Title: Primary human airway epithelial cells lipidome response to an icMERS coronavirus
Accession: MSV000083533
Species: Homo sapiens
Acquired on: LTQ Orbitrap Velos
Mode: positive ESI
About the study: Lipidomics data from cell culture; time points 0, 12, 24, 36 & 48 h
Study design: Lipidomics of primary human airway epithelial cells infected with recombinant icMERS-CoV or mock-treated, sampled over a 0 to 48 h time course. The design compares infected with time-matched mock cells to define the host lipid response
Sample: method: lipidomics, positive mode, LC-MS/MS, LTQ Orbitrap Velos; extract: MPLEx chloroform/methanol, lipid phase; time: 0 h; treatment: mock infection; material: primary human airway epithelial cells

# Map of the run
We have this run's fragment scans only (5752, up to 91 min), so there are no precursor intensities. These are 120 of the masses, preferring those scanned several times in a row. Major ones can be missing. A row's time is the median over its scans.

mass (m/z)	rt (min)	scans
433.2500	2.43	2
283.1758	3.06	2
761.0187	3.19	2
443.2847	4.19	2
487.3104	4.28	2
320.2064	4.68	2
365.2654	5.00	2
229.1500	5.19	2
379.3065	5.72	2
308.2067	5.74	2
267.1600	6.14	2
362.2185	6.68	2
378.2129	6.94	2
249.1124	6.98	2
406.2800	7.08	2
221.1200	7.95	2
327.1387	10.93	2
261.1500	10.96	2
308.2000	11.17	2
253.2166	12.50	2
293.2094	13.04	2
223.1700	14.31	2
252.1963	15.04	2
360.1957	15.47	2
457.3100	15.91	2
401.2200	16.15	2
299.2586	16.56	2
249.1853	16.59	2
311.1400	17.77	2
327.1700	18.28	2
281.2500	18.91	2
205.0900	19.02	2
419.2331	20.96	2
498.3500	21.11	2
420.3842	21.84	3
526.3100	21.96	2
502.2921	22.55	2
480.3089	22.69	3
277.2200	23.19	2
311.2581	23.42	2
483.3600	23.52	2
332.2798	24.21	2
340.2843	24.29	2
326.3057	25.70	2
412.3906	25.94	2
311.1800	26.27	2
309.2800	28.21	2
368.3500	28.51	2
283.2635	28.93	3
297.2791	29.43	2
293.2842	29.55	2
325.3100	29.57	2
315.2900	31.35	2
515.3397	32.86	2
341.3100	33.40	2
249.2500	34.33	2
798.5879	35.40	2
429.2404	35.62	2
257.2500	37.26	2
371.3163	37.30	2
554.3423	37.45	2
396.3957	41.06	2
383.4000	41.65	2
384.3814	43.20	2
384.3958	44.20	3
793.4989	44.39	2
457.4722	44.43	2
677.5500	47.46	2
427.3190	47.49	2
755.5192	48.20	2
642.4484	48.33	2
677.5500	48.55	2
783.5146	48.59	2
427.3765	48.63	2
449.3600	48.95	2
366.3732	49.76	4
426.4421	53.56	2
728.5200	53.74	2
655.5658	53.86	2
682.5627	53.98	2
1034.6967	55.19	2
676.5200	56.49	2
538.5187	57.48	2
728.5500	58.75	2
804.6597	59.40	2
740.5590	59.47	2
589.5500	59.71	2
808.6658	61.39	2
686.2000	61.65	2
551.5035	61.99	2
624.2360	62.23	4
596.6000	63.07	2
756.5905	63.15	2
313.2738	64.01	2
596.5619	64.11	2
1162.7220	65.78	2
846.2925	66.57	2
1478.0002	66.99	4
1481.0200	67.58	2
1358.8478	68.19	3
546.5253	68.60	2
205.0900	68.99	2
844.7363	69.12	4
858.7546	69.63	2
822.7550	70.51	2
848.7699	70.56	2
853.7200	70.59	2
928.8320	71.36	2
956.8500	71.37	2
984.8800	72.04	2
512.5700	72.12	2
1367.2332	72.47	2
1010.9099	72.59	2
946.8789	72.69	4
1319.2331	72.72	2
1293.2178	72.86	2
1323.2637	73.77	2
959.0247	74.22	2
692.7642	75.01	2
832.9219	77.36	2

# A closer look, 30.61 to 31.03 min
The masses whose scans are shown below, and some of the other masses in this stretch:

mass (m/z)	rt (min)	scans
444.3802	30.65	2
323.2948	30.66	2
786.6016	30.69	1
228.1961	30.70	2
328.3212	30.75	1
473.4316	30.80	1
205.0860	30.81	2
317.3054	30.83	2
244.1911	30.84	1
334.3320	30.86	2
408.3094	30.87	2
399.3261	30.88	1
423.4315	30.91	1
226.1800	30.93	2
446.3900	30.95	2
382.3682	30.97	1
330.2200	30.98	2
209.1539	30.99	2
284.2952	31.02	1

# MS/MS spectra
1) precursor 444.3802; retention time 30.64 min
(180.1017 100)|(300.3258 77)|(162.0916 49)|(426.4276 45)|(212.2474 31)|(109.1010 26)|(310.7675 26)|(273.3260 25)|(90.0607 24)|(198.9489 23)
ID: Low-mass fragments fit 109.1010 C8H13+. Candidate ion formulas, none certain: C24H50N3O4+ 0.18. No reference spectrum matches.

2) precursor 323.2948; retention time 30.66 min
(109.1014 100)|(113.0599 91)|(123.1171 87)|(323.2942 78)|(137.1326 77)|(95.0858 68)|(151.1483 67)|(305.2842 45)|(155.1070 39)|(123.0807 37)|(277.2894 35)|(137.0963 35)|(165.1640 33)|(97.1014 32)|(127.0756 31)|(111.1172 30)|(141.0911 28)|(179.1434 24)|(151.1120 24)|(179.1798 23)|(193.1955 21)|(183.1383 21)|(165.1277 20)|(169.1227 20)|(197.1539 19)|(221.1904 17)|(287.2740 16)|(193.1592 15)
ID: Ion C21H39O2+, likely [M+H]+ of C21H38O2; structure open.
Peaks: 95.0858 = C7H11+; 97.1014 = C7H13+; 109.1014 = C8H13+; 111.1172 = C8H15+; 113.0599 = C6H9O2+; 123.0807 = C8H11O+; 123.1171 = C9H15+; 127.0756 = C7H11O2+; 137.0963 = C9H13O+; 137.1326 = C10H17+; 141.0911 = C8H13O2+; 151.1120 = C10H15O+; 151.1483 = C11H19+; 155.1070 = C9H15O2+; 165.1277 = C11H17O+; 165.1640 = C12H21+; 169.1227 = C10H17O2+; 179.1434 = C12H19O+; 179.1798 = C13H23+; 183.1383 = C11H19O2+; 193.1592 = C13H21O+; 193.1955 = C14H25+; 197.1539 = C12H21O2+; 221.1904 = C15H25O+; 277.2894 = C20H37+ (loss of CH2O2); 287.2740 = C21H35+ (loss of 2 H2O); 305.2842 = C21H37O+ (loss of H2O); 323.2942 = C21H39O2+ precursor
Structure candidates for C21H38O2 [M+H]+, most likely first: 3-Hexadecyl-5-methylfuran-2(5H)-one, CCCCCCCCCCCCCCCCC1=CC(C)OC1=O (0.11); other (0.89)

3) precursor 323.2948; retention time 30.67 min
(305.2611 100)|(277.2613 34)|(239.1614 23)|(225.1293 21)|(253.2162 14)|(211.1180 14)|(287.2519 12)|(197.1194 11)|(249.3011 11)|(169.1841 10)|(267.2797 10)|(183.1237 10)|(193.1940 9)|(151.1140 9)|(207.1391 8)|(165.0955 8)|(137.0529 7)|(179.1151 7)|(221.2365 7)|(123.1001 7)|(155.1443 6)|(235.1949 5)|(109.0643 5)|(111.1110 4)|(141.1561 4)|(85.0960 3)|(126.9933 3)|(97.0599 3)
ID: Ion formula C21H39O2+; adduct and structure open. A better scan would help confirm this. Much of the strong signal is not assigned to this ion.

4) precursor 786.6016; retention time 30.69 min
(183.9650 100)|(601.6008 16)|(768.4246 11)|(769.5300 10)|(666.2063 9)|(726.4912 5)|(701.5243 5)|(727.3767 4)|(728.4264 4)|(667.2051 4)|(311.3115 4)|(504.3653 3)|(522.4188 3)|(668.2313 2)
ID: Ion formula probably C44H85NO8P+. Class: Glycerophospholipids.
Peaks: 183.9650 = C2H3NO7P+; 701.5243 = C43H74O5P+

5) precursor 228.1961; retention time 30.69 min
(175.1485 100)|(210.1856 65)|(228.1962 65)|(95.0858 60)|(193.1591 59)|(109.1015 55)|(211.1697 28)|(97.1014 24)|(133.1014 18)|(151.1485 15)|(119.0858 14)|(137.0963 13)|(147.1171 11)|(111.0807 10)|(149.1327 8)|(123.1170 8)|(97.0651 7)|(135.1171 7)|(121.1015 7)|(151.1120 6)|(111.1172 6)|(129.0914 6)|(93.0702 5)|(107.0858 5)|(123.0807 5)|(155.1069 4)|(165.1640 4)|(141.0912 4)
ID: Ion formula C13H26NO2+; adduct and structure open. Class: Fatty Acyls.
Peaks: 93.0702 = C7H9+; 95.0858 = C7H11+; 97.0651 = C6H9O+; 97.1014 = C7H13+; 107.0858 = C8H11+; 109.1015 = C8H13+; 111.0807 = C7H11O+; 111.1172 = C8H15+; 119.0858 = C9H11+; 121.1015 = C9H13+; 123.0807 = C8H11O+; 123.1170 = C9H15+; 129.0914 = C7H13O2+ (loss of C6H13N); 133.1014 = C10H13+; 135.1171 = C10H15+; 141.0912 = C8H13O2+ (loss of C5H13N); 147.1171 = C11H15+; 149.1327 = C11H17+; 151.1120 = C10H15O+; 151.1485 = C11H19+ (loss of C2H7NO2); 155.1069 = C9H15O2+ (loss of C4H11N); 165.1640 = C12H21+ (loss of CH5NO2); 175.1485 = C13H19+ (loss of 2 H2O + NH3); 193.1591 = C13H21O+ (loss of H2O + NH3); 210.1856 = C13H24NO+ (loss of H2O); 211.1697 = C13H23O2+ (loss of NH3); 228.1962 = C13H26NO2+ precursor

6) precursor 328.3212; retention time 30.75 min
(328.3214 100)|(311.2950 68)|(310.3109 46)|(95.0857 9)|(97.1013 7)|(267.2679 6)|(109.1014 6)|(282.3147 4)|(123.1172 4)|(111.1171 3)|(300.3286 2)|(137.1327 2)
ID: [M+H]+ of C20H41NO2; probably NAE 18:0, CCCCCCCCCCCCCCCCCC(=O)NCCO or a near isomer. Class: Organonitrogen compounds.
Peaks: 95.0857 = C7H11+; 97.1013 = C7H13+; 109.1014 = C8H13+; 111.1171 = C8H15+; 123.1172 = C9H15+; 267.2679 = C18H35O+ (loss of C2H7NO); 282.3147 = C19H40N+ (loss of CH2O2); 310.3109 = C20H40NO+ (loss of H2O); 311.2950 = C20H39O2+ (loss of NH3); 328.3214 = C20H42NO2+ precursor

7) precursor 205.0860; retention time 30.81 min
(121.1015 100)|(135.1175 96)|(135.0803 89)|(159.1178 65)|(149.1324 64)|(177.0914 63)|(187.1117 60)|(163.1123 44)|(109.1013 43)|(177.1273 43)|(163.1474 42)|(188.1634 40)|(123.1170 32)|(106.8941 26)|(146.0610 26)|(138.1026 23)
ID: Ion formula C12H13O3+; adduct and structure open.

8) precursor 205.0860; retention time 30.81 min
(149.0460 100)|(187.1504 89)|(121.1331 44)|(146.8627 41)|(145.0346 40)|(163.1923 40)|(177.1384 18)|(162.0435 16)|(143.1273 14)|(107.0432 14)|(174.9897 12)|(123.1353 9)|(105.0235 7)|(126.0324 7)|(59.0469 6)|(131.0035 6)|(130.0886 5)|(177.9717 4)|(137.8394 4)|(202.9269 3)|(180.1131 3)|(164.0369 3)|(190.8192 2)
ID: Ion formula C12H13O3+; adduct and structure open. A better scan would help confirm this. Much of the strong signal is not assigned to this ion.

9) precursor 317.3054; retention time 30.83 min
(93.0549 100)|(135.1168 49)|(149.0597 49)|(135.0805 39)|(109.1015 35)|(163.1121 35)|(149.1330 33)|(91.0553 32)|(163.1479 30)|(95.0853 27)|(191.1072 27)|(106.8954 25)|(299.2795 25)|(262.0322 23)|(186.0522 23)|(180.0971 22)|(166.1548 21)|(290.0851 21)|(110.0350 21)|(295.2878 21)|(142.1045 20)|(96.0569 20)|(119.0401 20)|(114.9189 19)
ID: Ion formula probably C19H41O3+.

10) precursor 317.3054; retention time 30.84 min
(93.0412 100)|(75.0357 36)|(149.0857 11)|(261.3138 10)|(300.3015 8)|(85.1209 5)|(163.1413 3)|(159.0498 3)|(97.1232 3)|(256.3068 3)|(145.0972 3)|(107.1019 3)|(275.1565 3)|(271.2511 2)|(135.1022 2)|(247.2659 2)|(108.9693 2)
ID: Ion formula probably C19H41O3+. A better scan would help confirm this. Much of the strong signal is not assigned to this ion.

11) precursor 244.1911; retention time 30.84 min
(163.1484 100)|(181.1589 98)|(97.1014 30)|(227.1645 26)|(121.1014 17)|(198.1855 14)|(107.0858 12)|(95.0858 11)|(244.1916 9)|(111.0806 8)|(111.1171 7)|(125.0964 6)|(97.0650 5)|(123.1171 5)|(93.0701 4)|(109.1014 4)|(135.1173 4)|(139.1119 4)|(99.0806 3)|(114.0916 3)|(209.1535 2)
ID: Ion formula C13H26NO3+; adduct and structure open.
Peaks: 93.0701 = C7H9+; 95.0858 = C7H11+; 97.0650 = C6H9O+; 97.1014 = C7H13+; 107.0858 = C8H11+; 109.1014 = C8H13+; 111.0806 = C7H11O+; 111.1171 = C8H15+; 121.1014 = C9H13+; 123.1171 = C9H15+; 125.0964 = C8H13O+; 163.1484 = C12H19+; 181.1589 = C12H21O+ (loss of CH5NO2); 198.1855 = C12H24NO+ (loss of CH2O2); 227.1645 = C13H23O3+ (loss of NH3); 244.1916 = C13H26NO3+ precursor

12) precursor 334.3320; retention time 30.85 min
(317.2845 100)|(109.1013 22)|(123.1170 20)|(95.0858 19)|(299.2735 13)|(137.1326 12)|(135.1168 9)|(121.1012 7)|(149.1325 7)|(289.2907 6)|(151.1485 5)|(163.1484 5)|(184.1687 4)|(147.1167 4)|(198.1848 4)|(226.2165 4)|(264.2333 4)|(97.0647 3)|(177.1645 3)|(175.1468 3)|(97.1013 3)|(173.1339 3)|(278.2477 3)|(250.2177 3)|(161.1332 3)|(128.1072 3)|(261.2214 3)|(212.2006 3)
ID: Ion formula probably C19H44NO3+. Another ion of the same compound would help confirm this.

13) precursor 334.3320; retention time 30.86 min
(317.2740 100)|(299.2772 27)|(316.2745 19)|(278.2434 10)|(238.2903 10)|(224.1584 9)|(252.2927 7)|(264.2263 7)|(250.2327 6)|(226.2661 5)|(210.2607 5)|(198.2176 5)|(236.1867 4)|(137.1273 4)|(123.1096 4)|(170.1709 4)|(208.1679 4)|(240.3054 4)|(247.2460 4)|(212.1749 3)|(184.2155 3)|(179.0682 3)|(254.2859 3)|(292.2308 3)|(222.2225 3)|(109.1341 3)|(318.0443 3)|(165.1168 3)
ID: Ion formula probably C19H44NO3+. Another ion of the same compound would help confirm this. Much of the strong signal is not assigned to this ion.

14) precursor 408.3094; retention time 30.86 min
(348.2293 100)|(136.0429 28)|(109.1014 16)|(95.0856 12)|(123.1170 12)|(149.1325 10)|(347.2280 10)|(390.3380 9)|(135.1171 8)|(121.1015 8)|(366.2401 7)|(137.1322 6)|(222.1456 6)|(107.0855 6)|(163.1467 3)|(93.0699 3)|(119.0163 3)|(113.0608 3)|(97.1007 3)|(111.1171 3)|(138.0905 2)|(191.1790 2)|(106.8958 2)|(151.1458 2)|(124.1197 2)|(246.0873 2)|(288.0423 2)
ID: Low-mass fragments fit 149.1325 C11H17+, 137.1322 C10H17+, 135.1171 C10H15+, 123.1170 C9H15+, 121.1015 C9H13+, 109.1014 C8H13+, 107.0855 C8H11+, 95.0856 C7H11+. Candidate ion formulas, none certain: C24H42NO4+ 0.17. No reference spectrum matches.

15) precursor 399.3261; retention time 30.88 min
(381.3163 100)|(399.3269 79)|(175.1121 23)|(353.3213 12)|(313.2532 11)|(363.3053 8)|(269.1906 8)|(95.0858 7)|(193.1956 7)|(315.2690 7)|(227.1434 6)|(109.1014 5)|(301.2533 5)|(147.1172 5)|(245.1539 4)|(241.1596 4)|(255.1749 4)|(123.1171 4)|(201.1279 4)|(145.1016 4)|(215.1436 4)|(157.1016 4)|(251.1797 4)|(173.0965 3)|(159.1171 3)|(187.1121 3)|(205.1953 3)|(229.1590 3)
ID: Ion formula C27H43O2+; adduct and structure open. Class: Steroids and steroid derivatives.
Peaks: 95.0858 = C7H11+; 109.1014 = C8H13+; 147.1172 = C11H15+; 175.1121 = C12H15O+; 193.1956 = C14H25+; 227.1434 = C16H19O+; 245.1539 = C16H21O2+; 269.1906 = C19H25O+; 301.2533 = C21H33O+ (loss of C6H10O); 313.2532 = C22H33O+ (loss of C5H10O); 315.2690 = C22H35O+ (loss of C5H8O); 353.3213 = C26H41+ (loss of CH2O2); 363.3053 = C27H39+ (loss of 2 H2O); 381.3163 = C27H41O+ (loss of H2O); 399.3269 = C27H43O2+ precursor
Structure candidates, most likely first: CC(C)CCCC(C)C1CCC2C3=C(CCC21C)C1(C)CCC(O)CC1=CC3=O as [M+H]+ (0.16); DHCEO, CC(C)CCCC(C)C1CCC2C3=CC(=O)C4(O)CC(O)CCC4(C)C3CCC21C as [M+H-H2O]+ (0.05); 5alpha,8alpha-epidioxycholest-6-en-3beta-ol, CC(C)CCCC(C)C1CCC2C1(C)CCC1C23C=CC2(CC(O)CCC12C)OO3 as [M+H-H2O]+ (0.04); CC1=C(C=CC2=CCCC3(C)C2CCC3C(C)CCCC(C)C)CC(O)CC1=O as [M+H]+ (0.04); CC(C)CCCC(C)C1CCC2C3=CC(=O)C4CC(O)(O)CCC4(C)C3CCC21C as [M+H-H2O]+ (0.04); other (0.67)

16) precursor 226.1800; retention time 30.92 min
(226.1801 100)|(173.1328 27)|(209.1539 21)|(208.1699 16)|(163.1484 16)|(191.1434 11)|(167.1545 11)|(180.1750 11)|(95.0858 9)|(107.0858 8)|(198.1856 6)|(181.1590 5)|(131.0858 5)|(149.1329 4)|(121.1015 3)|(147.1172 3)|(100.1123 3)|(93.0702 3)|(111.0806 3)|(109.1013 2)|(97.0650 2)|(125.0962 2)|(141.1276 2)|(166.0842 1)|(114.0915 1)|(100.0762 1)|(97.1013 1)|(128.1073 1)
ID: Ion formula C13H24NO2+; adduct and structure open.
Peaks: 93.0702 = C7H9+; 95.0858 = C7H11+; 97.0650 = C6H9O+; 97.1013 = C7H13+; 100.0762 = C5H10NO+; 100.1123 = C6H14N+; 107.0858 = C8H11+; 109.1013 = C8H13+; 111.0806 = C7H11O+; 114.0915 = C6H12NO+; 121.1015 = C9H13+; 125.0962 = C8H13O+; 128.1073 = C7H14NO+ (loss of C6H10O); 131.0858 = C10H11+; 141.1276 = C9H17O+ (loss of C4H7NO); 147.1172 = C11H15+; 149.1329 = C11H17+ (loss of C2H7NO2); 163.1484 = C12H19+ (loss of CH5NO2); 173.1328 = C13H17+ (loss of 2 H2O + NH3); 180.1750 = C12H22N+ (loss of CH2O2); 181.1590 = C12H21O+ (loss of CH3NO); 191.1434 = C13H19O+ (loss of H2O + NH3); 198.1856 = C12H24NO+ (loss of CO); 208.1699 = C13H22NO+ (loss of H2O); 209.1539 = C13H21O2+ (loss of NH3); 226.1801 = C13H24NO2+ precursor

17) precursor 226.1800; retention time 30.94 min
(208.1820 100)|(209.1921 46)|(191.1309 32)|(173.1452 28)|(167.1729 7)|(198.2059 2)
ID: Ion formula probably C13H24NO2+. Much of the strong signal is not assigned to this ion.

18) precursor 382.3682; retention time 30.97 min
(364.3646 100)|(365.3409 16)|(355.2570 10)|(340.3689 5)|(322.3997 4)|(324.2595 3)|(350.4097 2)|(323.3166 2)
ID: Ion formula probably C24H48NO2+.

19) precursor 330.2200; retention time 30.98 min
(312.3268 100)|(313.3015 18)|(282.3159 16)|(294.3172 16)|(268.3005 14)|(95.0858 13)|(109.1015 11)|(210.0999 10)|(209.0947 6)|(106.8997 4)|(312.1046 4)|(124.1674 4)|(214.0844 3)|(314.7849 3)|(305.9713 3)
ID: Low-mass fragments fit 109.1015 C8H13+, 95.0858 C7H11+. No confident formula. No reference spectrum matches.

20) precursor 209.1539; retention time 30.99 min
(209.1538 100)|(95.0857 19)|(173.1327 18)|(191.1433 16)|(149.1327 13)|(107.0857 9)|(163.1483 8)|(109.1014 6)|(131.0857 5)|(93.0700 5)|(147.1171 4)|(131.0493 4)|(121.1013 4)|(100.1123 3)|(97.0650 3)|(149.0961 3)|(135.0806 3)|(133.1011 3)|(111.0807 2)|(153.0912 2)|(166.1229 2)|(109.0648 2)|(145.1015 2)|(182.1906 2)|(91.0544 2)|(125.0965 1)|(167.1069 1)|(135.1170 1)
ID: Ion formula C13H21O2+; adduct and structure open.
Peaks: 91.0544 = C7H7+; 93.0700 = C7H9+; 95.0857 = C7H11+; 97.0650 = C6H9O+; 107.0857 = C8H11+; 109.0648 = C7H9O+; 109.1014 = C8H13+; 111.0807 = C7H11O+ (loss of C6H10O); 121.1013 = C9H13+ (loss of C4H8O2); 125.0965 = C8H13O+ (loss of C5H8O); 131.0857 = C10H11+; 133.1011 = C10H13+ (loss of C3H8O2); 135.0806 = C9H11O+ (loss of C4H10O); 135.1170 = C10H15+ (loss of C3H6O2); 145.1015 = C11H13+; 147.1171 = C11H15+ (loss of C2H6O2); 149.0961 = C10H13O+ (loss of C3H8O); 149.1327 = C11H17+ (loss of C2H4O2); 153.0912 = C9H13O2+ (loss of C4H8); 163.1483 = C12H19+ (loss of CH2O2); 167.1069 = C10H15O2+ (loss of C3H6); 173.1327 = C13H17+ (loss of 2 H2O); 191.1433 = C13H19O+ (loss of H2O); 209.1538 = C13H21O2+ precursor

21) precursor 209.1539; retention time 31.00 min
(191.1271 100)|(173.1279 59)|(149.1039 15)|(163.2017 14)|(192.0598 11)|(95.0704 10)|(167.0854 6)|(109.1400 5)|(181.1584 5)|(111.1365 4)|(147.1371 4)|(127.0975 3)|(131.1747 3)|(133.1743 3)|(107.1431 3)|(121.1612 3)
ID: Ion formula C13H21O2+; adduct and structure open. A better scan would help confirm this. Much of the strong signal is not assigned to this ion.

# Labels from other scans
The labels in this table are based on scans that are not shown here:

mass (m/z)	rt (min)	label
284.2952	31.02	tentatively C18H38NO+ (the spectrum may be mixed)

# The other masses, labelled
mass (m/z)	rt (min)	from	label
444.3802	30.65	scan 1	unknown
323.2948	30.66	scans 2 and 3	probably C21H38O2 [M+H]+
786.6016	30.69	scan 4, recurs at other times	tentatively C44H85NO8P+ (perhaps background, or a peak's tail)
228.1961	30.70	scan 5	C13H26NO2+
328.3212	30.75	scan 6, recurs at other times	likely NAE 18:0 or an isomer, C20H41NO2 [M+H]+ (perhaps background, or a peak's tail)
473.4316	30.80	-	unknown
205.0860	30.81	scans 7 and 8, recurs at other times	probably C12H13O3+ (perhaps background, or a peak's tail)
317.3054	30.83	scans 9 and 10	tentatively C19H41O3+
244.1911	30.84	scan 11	C13H26NO3+
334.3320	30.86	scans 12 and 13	tentatively C19H44NO3+
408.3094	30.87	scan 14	unknown
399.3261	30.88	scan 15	C27H43O2+
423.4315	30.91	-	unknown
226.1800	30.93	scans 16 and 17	C13H24NO2+
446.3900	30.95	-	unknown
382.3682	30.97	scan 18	tentatively C24H48NO2+
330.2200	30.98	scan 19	unknown
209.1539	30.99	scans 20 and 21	C13H21O2+